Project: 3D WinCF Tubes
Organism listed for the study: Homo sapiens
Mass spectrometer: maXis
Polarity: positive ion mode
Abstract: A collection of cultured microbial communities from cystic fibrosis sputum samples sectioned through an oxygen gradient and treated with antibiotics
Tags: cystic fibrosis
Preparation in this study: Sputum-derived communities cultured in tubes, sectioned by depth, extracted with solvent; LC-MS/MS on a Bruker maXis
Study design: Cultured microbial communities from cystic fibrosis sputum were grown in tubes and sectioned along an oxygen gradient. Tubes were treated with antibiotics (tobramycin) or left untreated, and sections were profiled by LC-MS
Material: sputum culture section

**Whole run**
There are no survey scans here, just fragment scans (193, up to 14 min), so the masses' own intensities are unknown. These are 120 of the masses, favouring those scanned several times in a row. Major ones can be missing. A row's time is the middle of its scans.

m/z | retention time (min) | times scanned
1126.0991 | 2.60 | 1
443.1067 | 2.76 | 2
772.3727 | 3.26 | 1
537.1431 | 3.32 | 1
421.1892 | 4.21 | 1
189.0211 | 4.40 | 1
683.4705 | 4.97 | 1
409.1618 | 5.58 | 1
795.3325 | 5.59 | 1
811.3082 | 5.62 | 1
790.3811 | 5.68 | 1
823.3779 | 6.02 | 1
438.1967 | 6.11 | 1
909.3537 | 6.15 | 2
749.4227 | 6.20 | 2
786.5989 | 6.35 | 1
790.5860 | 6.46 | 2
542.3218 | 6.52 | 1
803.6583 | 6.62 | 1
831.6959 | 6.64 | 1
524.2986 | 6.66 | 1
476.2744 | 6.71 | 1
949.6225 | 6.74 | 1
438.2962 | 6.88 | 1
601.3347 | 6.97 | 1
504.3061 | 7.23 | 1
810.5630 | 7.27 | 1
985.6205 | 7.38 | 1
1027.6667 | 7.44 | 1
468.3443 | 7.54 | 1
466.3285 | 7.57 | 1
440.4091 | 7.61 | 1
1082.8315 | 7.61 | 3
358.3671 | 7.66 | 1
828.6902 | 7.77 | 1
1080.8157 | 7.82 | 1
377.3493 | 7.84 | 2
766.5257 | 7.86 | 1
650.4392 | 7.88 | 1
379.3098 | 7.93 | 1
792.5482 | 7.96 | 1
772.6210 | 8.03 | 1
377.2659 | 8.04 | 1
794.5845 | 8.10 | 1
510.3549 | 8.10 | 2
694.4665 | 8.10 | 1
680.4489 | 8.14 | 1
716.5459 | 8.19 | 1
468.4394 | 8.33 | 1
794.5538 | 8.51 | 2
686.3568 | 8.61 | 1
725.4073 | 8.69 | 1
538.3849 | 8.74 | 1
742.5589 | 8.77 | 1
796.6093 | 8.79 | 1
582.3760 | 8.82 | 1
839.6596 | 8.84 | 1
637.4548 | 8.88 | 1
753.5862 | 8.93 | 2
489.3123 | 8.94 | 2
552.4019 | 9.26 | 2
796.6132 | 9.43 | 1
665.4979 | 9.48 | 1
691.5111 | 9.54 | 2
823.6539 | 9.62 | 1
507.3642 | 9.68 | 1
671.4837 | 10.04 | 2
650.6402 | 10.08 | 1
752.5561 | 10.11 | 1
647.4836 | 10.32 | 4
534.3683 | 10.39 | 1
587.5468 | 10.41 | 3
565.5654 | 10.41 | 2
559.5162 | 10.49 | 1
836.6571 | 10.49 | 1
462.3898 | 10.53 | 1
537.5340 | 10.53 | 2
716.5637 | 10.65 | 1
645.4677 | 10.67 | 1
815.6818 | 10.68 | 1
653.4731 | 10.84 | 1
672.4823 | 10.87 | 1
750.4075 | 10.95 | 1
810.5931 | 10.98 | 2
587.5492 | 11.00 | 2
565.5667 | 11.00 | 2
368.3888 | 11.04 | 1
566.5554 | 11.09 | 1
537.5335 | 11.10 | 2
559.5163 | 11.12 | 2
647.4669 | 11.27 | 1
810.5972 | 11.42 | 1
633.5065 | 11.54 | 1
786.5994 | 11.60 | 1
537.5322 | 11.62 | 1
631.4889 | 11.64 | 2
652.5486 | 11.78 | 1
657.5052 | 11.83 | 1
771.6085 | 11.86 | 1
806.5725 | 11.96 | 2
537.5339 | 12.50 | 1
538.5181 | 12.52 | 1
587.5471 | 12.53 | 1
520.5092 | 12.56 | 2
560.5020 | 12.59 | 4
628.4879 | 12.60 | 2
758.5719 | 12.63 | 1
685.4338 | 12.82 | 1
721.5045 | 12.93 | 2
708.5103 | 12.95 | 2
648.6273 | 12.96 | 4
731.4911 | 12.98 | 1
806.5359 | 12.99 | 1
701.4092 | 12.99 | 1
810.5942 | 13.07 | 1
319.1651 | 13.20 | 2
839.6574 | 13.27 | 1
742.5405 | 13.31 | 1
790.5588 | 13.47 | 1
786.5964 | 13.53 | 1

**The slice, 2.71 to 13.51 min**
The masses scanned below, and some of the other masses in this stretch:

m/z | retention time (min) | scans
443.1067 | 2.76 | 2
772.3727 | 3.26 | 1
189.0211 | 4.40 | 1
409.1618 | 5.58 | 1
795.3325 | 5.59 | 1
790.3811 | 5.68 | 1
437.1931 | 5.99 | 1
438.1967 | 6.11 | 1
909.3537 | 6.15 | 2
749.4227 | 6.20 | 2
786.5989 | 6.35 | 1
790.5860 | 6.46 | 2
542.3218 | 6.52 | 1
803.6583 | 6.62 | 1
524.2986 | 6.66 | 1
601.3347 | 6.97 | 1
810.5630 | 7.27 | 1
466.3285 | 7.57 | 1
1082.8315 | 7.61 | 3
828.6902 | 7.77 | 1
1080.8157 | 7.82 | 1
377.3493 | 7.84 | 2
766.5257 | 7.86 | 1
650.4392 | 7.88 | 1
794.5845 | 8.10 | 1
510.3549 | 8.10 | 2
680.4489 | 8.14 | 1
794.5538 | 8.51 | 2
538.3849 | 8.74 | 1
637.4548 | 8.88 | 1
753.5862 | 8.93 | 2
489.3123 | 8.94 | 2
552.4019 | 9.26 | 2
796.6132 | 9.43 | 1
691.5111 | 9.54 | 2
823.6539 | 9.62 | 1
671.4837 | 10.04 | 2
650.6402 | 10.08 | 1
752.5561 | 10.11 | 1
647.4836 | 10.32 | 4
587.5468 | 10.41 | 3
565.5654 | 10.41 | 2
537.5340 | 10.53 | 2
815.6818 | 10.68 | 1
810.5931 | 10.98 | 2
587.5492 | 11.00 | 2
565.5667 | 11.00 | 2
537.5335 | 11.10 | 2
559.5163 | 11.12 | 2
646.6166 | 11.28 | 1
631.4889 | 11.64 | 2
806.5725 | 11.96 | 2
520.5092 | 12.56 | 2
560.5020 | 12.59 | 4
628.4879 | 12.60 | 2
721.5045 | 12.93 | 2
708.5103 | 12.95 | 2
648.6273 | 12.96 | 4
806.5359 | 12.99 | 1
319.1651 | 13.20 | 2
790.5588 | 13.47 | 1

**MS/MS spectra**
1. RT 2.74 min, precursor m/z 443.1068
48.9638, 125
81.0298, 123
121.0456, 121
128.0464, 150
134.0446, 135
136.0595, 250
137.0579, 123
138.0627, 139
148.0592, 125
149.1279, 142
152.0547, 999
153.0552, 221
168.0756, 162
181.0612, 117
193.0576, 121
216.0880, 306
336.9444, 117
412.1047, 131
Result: No confident match or formula.

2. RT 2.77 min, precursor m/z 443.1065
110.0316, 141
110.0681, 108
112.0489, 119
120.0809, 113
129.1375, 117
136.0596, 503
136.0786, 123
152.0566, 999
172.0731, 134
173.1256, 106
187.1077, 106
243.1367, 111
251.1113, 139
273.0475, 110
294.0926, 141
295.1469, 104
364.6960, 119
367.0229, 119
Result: Fragments with one fitting formula: 129.1375 C7H17N2+, 120.0809 C8H10N+, 112.0489 C4H6N3O+.

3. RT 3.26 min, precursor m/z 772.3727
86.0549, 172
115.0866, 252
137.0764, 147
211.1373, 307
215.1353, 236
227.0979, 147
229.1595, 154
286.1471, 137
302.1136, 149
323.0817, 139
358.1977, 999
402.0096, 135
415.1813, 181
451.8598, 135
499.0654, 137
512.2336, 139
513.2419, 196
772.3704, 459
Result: Likely formula C33H53N7O14 ([M+H]+, ion C33H54N7O14+). Likely class: Polypeptides. This scan alone may not settle the call.
Annotated peaks: 115.0866: C5H11N2O+ | 227.0979: C5H15N4O6+ | 229.1595: C16H21O+ | 772.3704: C33H54N7O14+ precursor

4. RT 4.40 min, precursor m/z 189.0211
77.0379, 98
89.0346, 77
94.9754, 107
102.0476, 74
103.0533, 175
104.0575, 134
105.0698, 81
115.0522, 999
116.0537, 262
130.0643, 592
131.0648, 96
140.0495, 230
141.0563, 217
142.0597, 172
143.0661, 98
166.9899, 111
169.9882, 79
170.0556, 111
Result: Unknown.

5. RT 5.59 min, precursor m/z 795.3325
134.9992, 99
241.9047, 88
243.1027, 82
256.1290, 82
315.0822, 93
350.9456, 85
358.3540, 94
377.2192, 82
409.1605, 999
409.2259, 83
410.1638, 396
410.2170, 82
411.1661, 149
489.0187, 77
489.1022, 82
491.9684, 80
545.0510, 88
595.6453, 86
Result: Ion formula probably C44H52NaO12+. Another ion of the same compound would help confirm this.
Annotated peaks: 243.1027: C15H15O3+

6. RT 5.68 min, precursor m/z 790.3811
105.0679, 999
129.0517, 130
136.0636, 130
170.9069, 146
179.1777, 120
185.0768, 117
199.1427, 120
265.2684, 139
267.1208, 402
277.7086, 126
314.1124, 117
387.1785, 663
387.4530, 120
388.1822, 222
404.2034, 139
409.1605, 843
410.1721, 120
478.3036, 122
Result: Likely formula C22H26O6 ([2M+NH4]+, ion C44H56NO12+). Another ion of the same compound would help confirm this.
Annotated peaks: 179.1777: C13H23+ | 267.1208: C14H19O5+ | 387.1785: C22H27O6+ | 404.2034: C22H30NO6+ | 410.1721: C27H24NO3+ | 478.3036: C23H44NO9+

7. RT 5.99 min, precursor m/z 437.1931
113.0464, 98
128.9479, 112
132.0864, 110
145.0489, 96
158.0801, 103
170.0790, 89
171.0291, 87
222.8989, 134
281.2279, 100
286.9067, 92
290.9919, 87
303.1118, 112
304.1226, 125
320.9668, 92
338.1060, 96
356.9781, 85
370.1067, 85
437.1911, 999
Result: Ion formula probably C24H30NaO6+. This scan alone may not settle the call.

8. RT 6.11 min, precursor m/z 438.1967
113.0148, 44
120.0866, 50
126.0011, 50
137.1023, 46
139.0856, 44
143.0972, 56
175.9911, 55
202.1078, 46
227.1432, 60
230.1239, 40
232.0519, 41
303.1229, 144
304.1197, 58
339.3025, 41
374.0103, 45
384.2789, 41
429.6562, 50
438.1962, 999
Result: Ion formula probably C24H30NaO6+. What was isolated is the M+1 isotope of that ion.

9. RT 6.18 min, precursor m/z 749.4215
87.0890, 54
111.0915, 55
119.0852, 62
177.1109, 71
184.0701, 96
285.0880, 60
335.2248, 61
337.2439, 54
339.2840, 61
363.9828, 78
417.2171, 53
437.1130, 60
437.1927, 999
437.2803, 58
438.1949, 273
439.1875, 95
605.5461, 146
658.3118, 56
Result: Fragments with one fitting formula: 119.0852 C9H11+, 111.0915 C6H11N2+.

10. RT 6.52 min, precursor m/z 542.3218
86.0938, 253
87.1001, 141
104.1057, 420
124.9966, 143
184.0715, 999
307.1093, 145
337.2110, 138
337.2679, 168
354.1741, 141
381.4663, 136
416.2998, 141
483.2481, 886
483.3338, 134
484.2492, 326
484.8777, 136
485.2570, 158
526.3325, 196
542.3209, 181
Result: A weak lead: LPC 20:5, C28H48NO7P, [M+H]+.

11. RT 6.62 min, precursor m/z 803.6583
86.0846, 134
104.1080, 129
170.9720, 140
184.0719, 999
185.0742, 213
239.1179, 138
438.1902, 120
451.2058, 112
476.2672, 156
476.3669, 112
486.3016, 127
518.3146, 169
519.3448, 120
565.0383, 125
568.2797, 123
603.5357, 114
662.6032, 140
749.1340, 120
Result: Ion formula probably C45H92N2O7P+. This scan alone may not settle the call.

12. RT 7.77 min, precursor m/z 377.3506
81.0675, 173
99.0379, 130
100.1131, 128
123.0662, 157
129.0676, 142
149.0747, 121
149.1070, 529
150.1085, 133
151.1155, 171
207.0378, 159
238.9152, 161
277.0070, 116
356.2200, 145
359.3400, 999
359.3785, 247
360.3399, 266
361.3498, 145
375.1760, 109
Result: Ranked ion formulas (unconfirmed): C24H45N2O+, score 0.87. If right, neutral C24H44N2O, [M+H]+. Under C24H45N2O+: assigned ions: 359.3400 C24H43N2+, 149.1070 C9H13N2+, 100.1131 C6H14N+. Precursor loses H2O to 359.3400.

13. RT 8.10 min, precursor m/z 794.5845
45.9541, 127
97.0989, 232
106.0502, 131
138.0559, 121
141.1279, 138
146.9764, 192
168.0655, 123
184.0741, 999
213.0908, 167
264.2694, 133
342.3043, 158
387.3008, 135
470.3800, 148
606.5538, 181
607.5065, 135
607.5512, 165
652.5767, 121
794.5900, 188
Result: Fragments with one fitting formula: 141.1279 C9H17O+.

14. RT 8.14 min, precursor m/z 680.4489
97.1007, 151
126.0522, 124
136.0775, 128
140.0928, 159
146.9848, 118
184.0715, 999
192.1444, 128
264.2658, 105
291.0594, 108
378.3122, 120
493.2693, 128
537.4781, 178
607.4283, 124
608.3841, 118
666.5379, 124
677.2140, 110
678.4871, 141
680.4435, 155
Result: A weak lead: PS 28:0, C34H66NO10P, [M+H]+.
Annotated peaks: 97.1007: C7H13+ | 146.9848: C4H4O4P+ | 264.2658: C18H34N+ | 291.0594: C11H16O7P+ | 378.3122: C20H45NO3P+ | 607.4283: C32H64O8P+ loss of C2H3NO2 | 680.4435: C34H67NO10P+ precursor

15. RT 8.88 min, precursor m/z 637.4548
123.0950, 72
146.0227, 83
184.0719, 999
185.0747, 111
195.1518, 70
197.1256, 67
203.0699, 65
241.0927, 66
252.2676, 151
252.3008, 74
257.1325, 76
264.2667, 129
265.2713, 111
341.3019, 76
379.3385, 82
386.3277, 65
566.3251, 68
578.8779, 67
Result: A weak lead: PC 24:1, C32H62NO8P, [M+NH4]+.
Annotated peaks: 203.0699: C12H11O3+ | 252.2676: C17H34N+ | 264.2667: C18H34N+ | 341.3019: C21H41O3+ | 386.3277: C22H44NO4+

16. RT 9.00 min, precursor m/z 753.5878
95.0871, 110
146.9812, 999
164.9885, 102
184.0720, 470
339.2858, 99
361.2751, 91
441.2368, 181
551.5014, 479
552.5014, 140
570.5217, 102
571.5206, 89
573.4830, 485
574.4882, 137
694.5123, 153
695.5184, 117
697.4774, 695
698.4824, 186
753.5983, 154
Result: Ion formula probably C41H83N2NaO6P+.

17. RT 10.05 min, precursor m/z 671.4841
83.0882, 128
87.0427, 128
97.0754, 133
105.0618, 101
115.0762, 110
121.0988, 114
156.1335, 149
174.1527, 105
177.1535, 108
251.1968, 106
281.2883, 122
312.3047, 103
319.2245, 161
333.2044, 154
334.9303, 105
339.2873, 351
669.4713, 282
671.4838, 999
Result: Fragments with one fitting formula: 115.0762 C6H11O2+, 97.0754 C5H9N2+, 87.0427 C4H7O2+.

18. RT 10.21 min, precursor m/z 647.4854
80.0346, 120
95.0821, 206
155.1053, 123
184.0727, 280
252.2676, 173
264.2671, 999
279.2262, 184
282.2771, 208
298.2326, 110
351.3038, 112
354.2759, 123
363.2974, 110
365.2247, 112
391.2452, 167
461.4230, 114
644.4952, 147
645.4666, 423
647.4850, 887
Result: Not annotated.

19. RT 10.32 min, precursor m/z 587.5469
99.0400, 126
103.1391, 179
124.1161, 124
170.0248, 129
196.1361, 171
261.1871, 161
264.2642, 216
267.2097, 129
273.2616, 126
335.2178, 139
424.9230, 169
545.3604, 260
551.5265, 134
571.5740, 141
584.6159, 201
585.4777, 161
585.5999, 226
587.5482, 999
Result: Ion formula probably C36H72N2NaO2+. Another ion of the same compound would help confirm this.

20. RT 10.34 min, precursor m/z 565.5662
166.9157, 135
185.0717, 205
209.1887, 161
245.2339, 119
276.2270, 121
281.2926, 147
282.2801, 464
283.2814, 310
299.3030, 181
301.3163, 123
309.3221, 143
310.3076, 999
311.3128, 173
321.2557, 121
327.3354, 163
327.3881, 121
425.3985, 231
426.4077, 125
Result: Ion formula probably C36H73N2O2+.

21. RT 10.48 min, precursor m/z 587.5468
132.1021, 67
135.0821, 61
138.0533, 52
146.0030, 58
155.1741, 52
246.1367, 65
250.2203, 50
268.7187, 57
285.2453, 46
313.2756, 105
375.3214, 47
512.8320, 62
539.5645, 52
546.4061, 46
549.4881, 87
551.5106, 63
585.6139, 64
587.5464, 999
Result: Composition C36H72N2NaO2+; not identified further. Another ion of the same compound would help confirm this.

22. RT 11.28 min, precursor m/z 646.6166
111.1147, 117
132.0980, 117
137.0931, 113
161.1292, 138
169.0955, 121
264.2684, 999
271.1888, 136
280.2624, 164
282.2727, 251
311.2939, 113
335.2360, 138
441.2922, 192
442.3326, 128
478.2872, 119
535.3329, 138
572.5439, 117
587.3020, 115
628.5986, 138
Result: Ion formula probably C42H80NO3+. This scan alone may not settle the call. Much of the strong signal is not assigned to this ion.

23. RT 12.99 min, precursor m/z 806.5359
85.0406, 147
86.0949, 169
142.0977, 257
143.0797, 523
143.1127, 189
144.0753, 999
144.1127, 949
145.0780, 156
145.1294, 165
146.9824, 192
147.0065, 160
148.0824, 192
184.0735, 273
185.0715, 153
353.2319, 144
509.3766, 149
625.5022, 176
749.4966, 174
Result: Fragments with one fitting formula: 144.0753 C5H10N3O2+, 86.0949 C5H12N+, 85.0406 C3H5N2O+.

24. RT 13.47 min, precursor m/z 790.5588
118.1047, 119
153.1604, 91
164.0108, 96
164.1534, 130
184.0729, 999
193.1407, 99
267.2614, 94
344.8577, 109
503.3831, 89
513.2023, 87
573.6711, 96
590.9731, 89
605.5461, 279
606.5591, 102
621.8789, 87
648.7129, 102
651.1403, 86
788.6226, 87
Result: A weak lead: PC 34:2;O2, C42H80NO10P, [M+H]+.
Annotated peaks: 164.0108: C4H7NO4P+ | 503.3831: C28H56O5P+ | 605.5461: C39H73O4+ | 606.5591: C35H77NO4P+

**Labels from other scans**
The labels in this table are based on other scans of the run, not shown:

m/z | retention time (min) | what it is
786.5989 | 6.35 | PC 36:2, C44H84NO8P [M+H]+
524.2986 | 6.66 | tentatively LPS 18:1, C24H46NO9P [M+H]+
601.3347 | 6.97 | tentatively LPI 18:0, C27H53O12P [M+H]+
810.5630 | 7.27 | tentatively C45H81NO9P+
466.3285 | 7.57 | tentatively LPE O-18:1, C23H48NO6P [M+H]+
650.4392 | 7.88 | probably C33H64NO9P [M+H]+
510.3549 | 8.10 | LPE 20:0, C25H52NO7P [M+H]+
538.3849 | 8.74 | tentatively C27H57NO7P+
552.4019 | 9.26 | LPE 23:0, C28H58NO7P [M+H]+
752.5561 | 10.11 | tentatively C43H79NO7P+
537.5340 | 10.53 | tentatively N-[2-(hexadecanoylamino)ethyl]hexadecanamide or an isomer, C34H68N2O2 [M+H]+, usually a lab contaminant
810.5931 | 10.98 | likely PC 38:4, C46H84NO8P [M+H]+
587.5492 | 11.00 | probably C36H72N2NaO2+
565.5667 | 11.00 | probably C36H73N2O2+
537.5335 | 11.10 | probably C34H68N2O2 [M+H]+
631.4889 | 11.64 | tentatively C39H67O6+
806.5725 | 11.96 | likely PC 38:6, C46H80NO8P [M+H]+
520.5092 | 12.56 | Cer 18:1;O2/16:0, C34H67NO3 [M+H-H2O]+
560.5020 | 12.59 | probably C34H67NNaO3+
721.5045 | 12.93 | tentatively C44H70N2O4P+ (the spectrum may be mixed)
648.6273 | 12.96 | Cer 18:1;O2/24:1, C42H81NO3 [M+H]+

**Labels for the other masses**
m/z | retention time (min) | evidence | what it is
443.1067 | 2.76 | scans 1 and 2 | unknown
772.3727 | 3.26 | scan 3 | probably C33H53N7O14 [M+H]+
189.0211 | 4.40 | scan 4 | unknown
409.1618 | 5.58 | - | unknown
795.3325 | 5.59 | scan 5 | tentatively C44H52NaO12+
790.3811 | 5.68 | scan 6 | probably C22H26O6 [2M+NH4]+
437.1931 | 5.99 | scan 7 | tentatively C24H30NaO6+
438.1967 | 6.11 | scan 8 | perhaps an isotope peak of C24H30NaO6+
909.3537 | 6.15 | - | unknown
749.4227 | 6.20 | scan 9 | unknown
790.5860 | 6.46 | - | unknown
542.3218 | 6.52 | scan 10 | tentatively LPC 20:5, C28H48NO7P [M+H]+
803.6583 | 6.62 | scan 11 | tentatively C45H92N2O7P+
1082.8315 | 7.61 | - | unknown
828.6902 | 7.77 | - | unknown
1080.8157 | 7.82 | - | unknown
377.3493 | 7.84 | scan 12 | unknown
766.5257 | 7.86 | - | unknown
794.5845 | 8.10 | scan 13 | unknown
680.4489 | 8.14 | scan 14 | tentatively PS 28:0, C34H66NO10P [M+H]+
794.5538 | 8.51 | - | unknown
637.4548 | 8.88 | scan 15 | tentatively PC 24:1, C32H62NO8P [M+NH4]+
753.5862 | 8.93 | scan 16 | tentatively C41H83N2NaO6P+
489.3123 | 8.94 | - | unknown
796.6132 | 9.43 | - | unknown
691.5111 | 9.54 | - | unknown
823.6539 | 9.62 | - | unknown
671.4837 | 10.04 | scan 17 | unknown
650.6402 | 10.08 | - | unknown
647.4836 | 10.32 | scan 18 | unknown
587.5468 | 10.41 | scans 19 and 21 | tentatively C36H72N2NaO2+
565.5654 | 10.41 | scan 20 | tentatively C36H73N2O2+
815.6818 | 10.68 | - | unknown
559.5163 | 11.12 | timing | probably [M+Na]+ of the molecule that gives 537.5335 (C34H68N2O2)
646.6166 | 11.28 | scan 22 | tentatively C42H80NO3+ (the spectrum may be mixed)
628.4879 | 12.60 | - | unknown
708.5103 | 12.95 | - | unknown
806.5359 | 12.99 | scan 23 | unknown
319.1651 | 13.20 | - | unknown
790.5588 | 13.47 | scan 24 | tentatively PC 34:2;O2, C42H80NO10P [M+H]+

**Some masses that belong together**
- At 11.10 min, 2 masses probably come from one molecule, C34H68N2O2: 537.5335 [M+H]+ and 559.5163 [M+Na]+.